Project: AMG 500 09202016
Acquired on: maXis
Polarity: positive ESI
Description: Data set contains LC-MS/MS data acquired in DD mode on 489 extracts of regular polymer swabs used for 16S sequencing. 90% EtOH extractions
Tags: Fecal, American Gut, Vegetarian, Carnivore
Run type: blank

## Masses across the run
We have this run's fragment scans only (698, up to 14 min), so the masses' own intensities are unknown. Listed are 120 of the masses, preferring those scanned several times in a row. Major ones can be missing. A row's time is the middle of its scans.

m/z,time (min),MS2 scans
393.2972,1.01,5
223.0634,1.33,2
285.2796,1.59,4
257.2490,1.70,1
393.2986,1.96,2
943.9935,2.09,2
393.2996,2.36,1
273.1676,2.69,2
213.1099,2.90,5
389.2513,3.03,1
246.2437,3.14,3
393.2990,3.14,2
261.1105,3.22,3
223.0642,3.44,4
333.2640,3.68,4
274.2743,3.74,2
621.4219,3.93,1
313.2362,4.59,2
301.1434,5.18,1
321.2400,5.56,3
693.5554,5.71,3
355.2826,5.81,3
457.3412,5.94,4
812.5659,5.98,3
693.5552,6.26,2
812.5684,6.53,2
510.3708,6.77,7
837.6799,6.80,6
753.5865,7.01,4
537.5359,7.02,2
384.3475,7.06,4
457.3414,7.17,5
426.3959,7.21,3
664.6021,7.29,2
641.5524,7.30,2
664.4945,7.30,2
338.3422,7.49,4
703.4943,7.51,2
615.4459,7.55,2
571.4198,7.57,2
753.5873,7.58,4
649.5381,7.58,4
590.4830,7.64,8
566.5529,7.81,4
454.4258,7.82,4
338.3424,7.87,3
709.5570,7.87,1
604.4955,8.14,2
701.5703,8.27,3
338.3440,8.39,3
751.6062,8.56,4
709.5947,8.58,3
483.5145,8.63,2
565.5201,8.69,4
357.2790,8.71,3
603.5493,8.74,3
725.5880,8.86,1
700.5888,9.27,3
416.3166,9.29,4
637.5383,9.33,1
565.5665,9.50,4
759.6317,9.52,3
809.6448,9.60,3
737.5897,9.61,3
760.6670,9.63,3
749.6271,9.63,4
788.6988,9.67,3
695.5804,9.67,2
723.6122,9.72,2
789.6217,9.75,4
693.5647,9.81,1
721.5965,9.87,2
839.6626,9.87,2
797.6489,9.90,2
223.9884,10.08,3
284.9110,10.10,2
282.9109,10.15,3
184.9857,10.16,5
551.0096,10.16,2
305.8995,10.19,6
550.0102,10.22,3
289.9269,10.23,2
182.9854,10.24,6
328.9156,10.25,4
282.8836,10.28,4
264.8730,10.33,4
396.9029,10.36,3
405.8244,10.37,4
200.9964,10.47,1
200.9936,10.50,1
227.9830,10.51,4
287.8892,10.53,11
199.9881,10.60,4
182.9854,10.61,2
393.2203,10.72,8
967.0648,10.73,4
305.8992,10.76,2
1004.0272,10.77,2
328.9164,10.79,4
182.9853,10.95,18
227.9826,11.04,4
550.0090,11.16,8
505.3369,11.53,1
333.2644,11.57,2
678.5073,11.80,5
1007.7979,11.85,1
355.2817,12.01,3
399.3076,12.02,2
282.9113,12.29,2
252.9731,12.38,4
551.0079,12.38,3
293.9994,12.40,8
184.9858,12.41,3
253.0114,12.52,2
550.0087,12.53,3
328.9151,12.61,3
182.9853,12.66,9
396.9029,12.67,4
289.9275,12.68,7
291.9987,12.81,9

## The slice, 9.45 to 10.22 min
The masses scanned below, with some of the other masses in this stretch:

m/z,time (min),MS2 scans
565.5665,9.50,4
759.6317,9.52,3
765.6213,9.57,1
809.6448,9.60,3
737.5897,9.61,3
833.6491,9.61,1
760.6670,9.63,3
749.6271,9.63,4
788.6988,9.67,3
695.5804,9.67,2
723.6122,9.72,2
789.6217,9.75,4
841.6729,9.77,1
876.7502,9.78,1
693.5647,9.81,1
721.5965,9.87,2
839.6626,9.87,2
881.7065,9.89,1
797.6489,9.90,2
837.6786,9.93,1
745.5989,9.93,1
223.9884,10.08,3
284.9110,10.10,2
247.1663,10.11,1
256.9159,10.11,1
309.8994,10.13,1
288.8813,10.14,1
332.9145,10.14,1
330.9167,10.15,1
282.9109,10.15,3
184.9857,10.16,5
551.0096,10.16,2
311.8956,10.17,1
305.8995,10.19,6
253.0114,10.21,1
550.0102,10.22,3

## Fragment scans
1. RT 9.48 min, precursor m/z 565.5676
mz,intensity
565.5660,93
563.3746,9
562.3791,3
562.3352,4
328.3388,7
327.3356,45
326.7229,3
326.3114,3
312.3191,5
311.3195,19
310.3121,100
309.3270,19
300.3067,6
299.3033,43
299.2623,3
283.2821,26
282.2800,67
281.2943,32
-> [M+H]+ of C36H72N2O2; probably N-[2-(hexadecanoylamino)ethyl]octadecanamide, CCCCCCCCCCCCCCCCCC(=O)NCCNC(=O)CCCCCCCCCCCCCCC or a near isomer. (p = 0.72).
Annotated peaks:
565.5660 = precursor
327.3356 = C20H43N2O+
310.3121 = C20H40NO+
309.3270 = C20H41N2+
299.3033 = C18H39N2O+
282.2800 = C18H36NO+
281.2943 = C18H37N2+

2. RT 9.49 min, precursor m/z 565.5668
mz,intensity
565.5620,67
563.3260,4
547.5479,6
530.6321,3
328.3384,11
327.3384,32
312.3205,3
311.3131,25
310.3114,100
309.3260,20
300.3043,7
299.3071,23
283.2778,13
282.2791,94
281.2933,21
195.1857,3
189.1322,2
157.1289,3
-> [M+H]+ of C36H72N2O2; probably N-[2-(hexadecanoylamino)ethyl]octadecanamide, CCCCCCCCCCCCCCCCCC(=O)NCCNC(=O)CCCCCCCCCCCCCCC or a near isomer. (p = 0.73). Class: Fatty Acyls.
Annotated peaks:
565.5620 = precursor
327.3384 = C20H43N2O+
310.3114 = C20H40NO+
309.3260 = C20H41N2+
299.3071 = C18H39N2O+
282.2791 = C18H36NO+
281.2933 = C18H37N2+

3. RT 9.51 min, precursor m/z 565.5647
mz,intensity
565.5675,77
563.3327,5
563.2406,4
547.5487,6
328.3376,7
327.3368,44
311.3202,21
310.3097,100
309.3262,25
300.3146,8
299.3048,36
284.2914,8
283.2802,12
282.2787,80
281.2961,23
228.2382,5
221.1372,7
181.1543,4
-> [M+H]+ of C36H72N2O2; probably N-[2-(hexadecanoylamino)ethyl]octadecanamide, CCCCCCCCCCCCCCCCCC(=O)NCCNC(=O)CCCCCCCCCCCCCCC or a near isomer. (p = 0.71).
Annotated peaks:
565.5675 = precursor
327.3368 = C20H43N2O+
310.3097 = C20H40NO+
309.3262 = C20H41N2+
299.3048 = C18H39N2O+
282.2787 = C18H36NO+
281.2961 = C18H37N2+

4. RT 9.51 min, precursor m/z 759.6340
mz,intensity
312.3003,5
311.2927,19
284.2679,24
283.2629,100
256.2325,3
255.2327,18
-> Best ion formula, uncertain: C44H87O9+. Another ion of the same compound would help confirm this. (p = 0.72).
Annotated peaks:
311.2927 = C20H39O2+
283.2629 = C18H35O2+
255.2327 = C16H31O2+

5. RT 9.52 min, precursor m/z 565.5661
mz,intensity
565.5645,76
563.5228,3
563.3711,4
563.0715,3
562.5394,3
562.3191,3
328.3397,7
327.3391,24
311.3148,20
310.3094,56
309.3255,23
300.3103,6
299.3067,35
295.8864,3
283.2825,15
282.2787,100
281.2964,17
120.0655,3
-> [M+H]+ of C36H72N2O2; probably N-[2-(hexadecanoylamino)ethyl]octadecanamide, CCCCCCCCCCCCCCCCCC(=O)NCCNC(=O)CCCCCCCCCCCCCCC or a near isomer. (p = 0.72).
Annotated peaks:
565.5645 = precursor
310.3094 = C20H40NO+
309.3255 = C20H41N2+
299.3067 = C18H39N2O+
282.2787 = C18H36NO+
281.2964 = C18H37N2+

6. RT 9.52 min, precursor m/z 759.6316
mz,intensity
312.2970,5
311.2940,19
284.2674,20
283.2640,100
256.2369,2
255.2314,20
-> Best ion formula, uncertain: C44H87O9+. Another ion of the same compound would help confirm this. (p = 0.65).
Annotated peaks:
311.2940 = C20H39O2+
283.2640 = C18H35O2+
255.2314 = C16H31O2+

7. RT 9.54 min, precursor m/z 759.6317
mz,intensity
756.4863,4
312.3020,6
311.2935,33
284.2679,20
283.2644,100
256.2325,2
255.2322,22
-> Best ion formula, uncertain: C44H87O9+. Another ion of the same compound would help confirm this. (p = 0.56).
Annotated peaks:
311.2935 = C20H39O2+
283.2644 = C18H35O2+
255.2322 = C16H31O2+

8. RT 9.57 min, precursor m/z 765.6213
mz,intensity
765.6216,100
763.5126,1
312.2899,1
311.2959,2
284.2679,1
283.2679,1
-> Best ion formula, uncertain: C46H85O8+. A better scan would help confirm this.

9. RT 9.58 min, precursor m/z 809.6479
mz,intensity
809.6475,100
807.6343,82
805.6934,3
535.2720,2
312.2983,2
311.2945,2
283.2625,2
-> Best ion formula, uncertain: C46H90NaO9+. Another ion of the same compound would help confirm this.

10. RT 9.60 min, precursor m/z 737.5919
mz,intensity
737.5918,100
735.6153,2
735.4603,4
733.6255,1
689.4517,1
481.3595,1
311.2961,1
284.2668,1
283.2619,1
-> Best ion formula, uncertain: C44H81O8+. A better scan would help confirm this.

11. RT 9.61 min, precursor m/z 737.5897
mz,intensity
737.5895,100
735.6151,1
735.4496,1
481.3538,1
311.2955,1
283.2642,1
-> Best ion formula, uncertain: C44H81O8+. A better scan would help confirm this. (p = 0.76).
Annotated peaks:
737.5895 = precursor
481.3538 = C28H49O6+
311.2955 = C20H39O2+
283.2642 = C18H35O2+

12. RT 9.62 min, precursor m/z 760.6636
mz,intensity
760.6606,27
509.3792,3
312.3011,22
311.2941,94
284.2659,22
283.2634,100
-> [M+NH4]+ of C44H86O8; a weak lead is CCCCCCCCCCCCCCCCCC(=O)OCCOCCOCCOCCOCCOC(=O)CCCCCCCCCCCCCCC or something close to it. (p = 0.52). Class: Glycerolipids.
Ranked candidates for C44H86O8 [M+NH4]+:
CCCCCCCCCCCCCCCCCC(=O)OCCOCCOCCOCCOCCOC(=O)CCCCCCCCCCCCCCC (0.46)
something else (0.54)
Annotated peaks:
760.6606 = precursor
311.2941 = C20H39O2+
283.2634 = C18H35O2+

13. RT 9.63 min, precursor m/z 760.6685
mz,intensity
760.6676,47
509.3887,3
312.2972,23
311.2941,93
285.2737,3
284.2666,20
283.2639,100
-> [M+NH4]+ of C44H86O8; a weak lead is CCCCCCCCCCCCCCCCCC(=O)OCCOCCOCCOCCOCCOC(=O)CCCCCCCCCCCCCCC or something close to it. (p = 0.52).
Ranked candidates for C44H86O8 [M+NH4]+:
CCCCCCCCCCCCCCCCCC(=O)OCCOCCOCCOCCOCCOC(=O)CCCCCCCCCCCCCCC (0.46)
something else (0.54)
Annotated peaks:
760.6676 = precursor
311.2941 = C20H39O2+
283.2639 = C18H35O2+

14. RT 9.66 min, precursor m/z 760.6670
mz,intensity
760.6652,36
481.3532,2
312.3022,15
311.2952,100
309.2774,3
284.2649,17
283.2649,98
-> [M+NH4]+ of C44H86O8; a weak lead is CCCCCCCCCCCCCCCCCC(=O)OCCOCCOCCOCCOCCOC(=O)CCCCCCCCCCCCCCC or something close to it.

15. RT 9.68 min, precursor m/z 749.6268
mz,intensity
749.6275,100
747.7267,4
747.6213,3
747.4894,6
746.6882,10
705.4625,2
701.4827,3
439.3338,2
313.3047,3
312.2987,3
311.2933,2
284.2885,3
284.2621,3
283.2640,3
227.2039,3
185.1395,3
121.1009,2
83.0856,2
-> Best ion formula, uncertain: C44H86NaO7+. Another ion of the same compound would help confirm this.

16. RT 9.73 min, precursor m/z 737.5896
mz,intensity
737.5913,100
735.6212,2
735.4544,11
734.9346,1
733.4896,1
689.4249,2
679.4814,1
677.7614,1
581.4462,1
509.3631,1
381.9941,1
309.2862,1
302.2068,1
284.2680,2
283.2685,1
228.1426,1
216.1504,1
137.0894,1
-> Best ion formula, uncertain: C44H81O8+. A better scan would help confirm this.

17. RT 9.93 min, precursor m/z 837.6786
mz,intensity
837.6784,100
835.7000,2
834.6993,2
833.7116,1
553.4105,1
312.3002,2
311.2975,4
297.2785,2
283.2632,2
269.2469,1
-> Best ion formula, uncertain: C48H94NaO9+. Another ion of the same compound would help confirm this.

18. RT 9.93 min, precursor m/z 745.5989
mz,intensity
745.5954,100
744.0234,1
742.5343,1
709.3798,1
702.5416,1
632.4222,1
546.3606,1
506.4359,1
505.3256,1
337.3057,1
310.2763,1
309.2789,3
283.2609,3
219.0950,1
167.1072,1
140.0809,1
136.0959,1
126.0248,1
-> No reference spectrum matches. Formula: undetermined.

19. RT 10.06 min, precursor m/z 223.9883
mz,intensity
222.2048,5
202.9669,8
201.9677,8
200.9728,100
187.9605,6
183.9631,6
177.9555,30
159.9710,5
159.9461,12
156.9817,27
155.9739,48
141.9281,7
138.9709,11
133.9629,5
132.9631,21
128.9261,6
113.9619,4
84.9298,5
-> Likely inorganic or metal-containing ion. (p = 0.80)

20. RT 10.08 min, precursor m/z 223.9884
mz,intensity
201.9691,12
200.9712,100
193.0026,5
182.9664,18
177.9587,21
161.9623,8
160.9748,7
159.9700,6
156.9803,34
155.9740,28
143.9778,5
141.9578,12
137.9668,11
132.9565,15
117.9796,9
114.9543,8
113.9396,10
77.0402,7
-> Likely inorganic or metal-containing ion. (p = 0.80)

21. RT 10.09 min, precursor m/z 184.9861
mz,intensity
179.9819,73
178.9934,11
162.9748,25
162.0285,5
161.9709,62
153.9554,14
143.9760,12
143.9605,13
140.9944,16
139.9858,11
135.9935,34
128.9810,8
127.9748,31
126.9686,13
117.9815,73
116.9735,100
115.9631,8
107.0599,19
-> Likely inorganic or metal-containing ion. (p = 0.80)

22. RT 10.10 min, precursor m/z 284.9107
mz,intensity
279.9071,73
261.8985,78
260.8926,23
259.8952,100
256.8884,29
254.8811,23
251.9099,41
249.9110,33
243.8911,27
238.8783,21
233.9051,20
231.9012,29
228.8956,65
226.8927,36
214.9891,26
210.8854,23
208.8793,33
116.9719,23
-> Likely inorganic or metal-containing ion. A better scan would help confirm this. (p = 0.78)

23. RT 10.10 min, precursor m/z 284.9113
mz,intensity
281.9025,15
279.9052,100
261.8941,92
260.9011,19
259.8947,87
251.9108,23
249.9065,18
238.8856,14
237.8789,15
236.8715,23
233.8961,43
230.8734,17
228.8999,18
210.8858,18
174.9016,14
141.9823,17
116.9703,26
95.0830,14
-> Likely inorganic or metal-containing ion. A better scan would help confirm this. (p = 0.78)

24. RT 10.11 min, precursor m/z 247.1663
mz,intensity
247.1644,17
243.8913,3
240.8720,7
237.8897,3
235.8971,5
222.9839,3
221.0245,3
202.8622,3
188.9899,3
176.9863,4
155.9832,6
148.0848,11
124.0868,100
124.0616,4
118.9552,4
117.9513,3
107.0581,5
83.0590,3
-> The ion is C12H19N6+. A better scan would help confirm this. (p = 0.97).
Annotated peaks:
247.1644 = precursor
124.0868 = C6H10N3+

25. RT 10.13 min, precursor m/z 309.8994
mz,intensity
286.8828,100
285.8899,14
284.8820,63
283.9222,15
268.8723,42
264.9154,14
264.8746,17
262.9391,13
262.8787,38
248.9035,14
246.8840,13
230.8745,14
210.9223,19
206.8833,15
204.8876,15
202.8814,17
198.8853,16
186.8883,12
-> Best ion formula, uncertain: C5H6BrNNaO6S+. A better scan would help confirm this. Much of the strong signal is not assigned to this ion.

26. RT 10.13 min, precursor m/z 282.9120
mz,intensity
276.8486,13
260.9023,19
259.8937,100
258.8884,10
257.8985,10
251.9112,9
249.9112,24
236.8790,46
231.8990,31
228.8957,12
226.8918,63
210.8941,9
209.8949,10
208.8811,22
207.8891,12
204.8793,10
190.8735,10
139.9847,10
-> Likely inorganic or metal-containing ion. A better scan would help confirm this. (p = 0.52)

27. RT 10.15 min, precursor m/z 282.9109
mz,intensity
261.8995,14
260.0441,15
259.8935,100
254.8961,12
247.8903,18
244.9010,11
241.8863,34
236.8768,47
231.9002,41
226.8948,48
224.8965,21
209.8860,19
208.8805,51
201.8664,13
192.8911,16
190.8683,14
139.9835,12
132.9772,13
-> Likely inorganic or metal-containing ion. A better scan would help confirm this. (p = 0.64)

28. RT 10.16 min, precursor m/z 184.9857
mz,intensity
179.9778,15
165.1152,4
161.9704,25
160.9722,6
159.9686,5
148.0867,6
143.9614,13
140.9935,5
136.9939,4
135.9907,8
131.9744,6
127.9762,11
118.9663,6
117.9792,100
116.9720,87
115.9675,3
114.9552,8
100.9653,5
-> Likely inorganic or metal-containing ion. (p = 0.80)

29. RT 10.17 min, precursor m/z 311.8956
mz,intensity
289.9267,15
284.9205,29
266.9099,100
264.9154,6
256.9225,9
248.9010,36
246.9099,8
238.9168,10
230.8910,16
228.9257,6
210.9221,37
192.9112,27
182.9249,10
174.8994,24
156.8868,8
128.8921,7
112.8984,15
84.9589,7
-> Likely inorganic or metal-containing ion. (p = 0.80)

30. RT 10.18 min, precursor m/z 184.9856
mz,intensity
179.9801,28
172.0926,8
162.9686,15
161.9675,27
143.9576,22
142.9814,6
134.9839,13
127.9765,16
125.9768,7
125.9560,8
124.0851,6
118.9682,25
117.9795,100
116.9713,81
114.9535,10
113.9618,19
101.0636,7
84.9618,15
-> Likely inorganic or metal-containing ion. (p = 0.80)

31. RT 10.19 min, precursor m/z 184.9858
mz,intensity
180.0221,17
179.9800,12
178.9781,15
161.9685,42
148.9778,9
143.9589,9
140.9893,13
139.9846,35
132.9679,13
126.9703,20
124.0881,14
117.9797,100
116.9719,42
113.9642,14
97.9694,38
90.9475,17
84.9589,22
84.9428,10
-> Likely inorganic or metal-containing ion. A better scan would help confirm this. (p = 0.78)

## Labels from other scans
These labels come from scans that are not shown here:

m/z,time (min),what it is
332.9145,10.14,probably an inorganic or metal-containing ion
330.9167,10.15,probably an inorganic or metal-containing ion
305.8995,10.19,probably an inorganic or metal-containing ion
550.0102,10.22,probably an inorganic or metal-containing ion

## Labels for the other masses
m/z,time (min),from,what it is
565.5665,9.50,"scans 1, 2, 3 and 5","likely N-[2-(hexadecanoylamino)ethyl]octadecanamide or an isomer, C36H72N2O2 [M+H]+, usually a lab contaminant"
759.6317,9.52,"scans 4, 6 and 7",tentatively C44H87O9+
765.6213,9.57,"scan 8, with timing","tentatively C46H85O8+, though it may just be [M+Na]+ of the molecule that gives 760.6670 (C44H86O8), usually a lab contaminant"
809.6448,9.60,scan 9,tentatively C46H90NaO9+
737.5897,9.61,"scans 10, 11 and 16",tentatively C44H81O8+
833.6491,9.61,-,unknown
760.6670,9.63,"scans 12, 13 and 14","tentatively CCCCCCCCCCCCCCCCCC(=O)OCCOCCOCCOCCOCCOC(=O)CCCCCCCCCCCCCCC or an isomer, C44H86O8 [M+NH4]+, usually a lab contaminant"
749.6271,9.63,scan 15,tentatively C44H86NaO7+
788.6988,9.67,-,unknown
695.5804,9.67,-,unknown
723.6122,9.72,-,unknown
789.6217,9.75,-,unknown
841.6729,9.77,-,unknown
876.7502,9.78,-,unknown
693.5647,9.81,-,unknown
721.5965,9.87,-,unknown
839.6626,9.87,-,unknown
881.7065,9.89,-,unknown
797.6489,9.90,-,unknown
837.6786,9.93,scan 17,tentatively C48H94NaO9+
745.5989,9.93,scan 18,unknown
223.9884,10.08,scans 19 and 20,probably an inorganic or metal-containing ion
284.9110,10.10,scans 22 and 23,probably an inorganic or metal-containing ion
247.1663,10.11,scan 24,probably C12H19N6+
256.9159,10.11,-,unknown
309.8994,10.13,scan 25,tentatively C5H6BrNNaO6S+ (the spectrum may be mixed)
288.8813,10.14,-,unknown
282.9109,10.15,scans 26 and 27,probably an inorganic or metal-containing ion
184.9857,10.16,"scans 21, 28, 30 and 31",probably an inorganic or metal-containing ion
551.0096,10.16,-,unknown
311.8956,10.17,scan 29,probably an inorganic or metal-containing ion
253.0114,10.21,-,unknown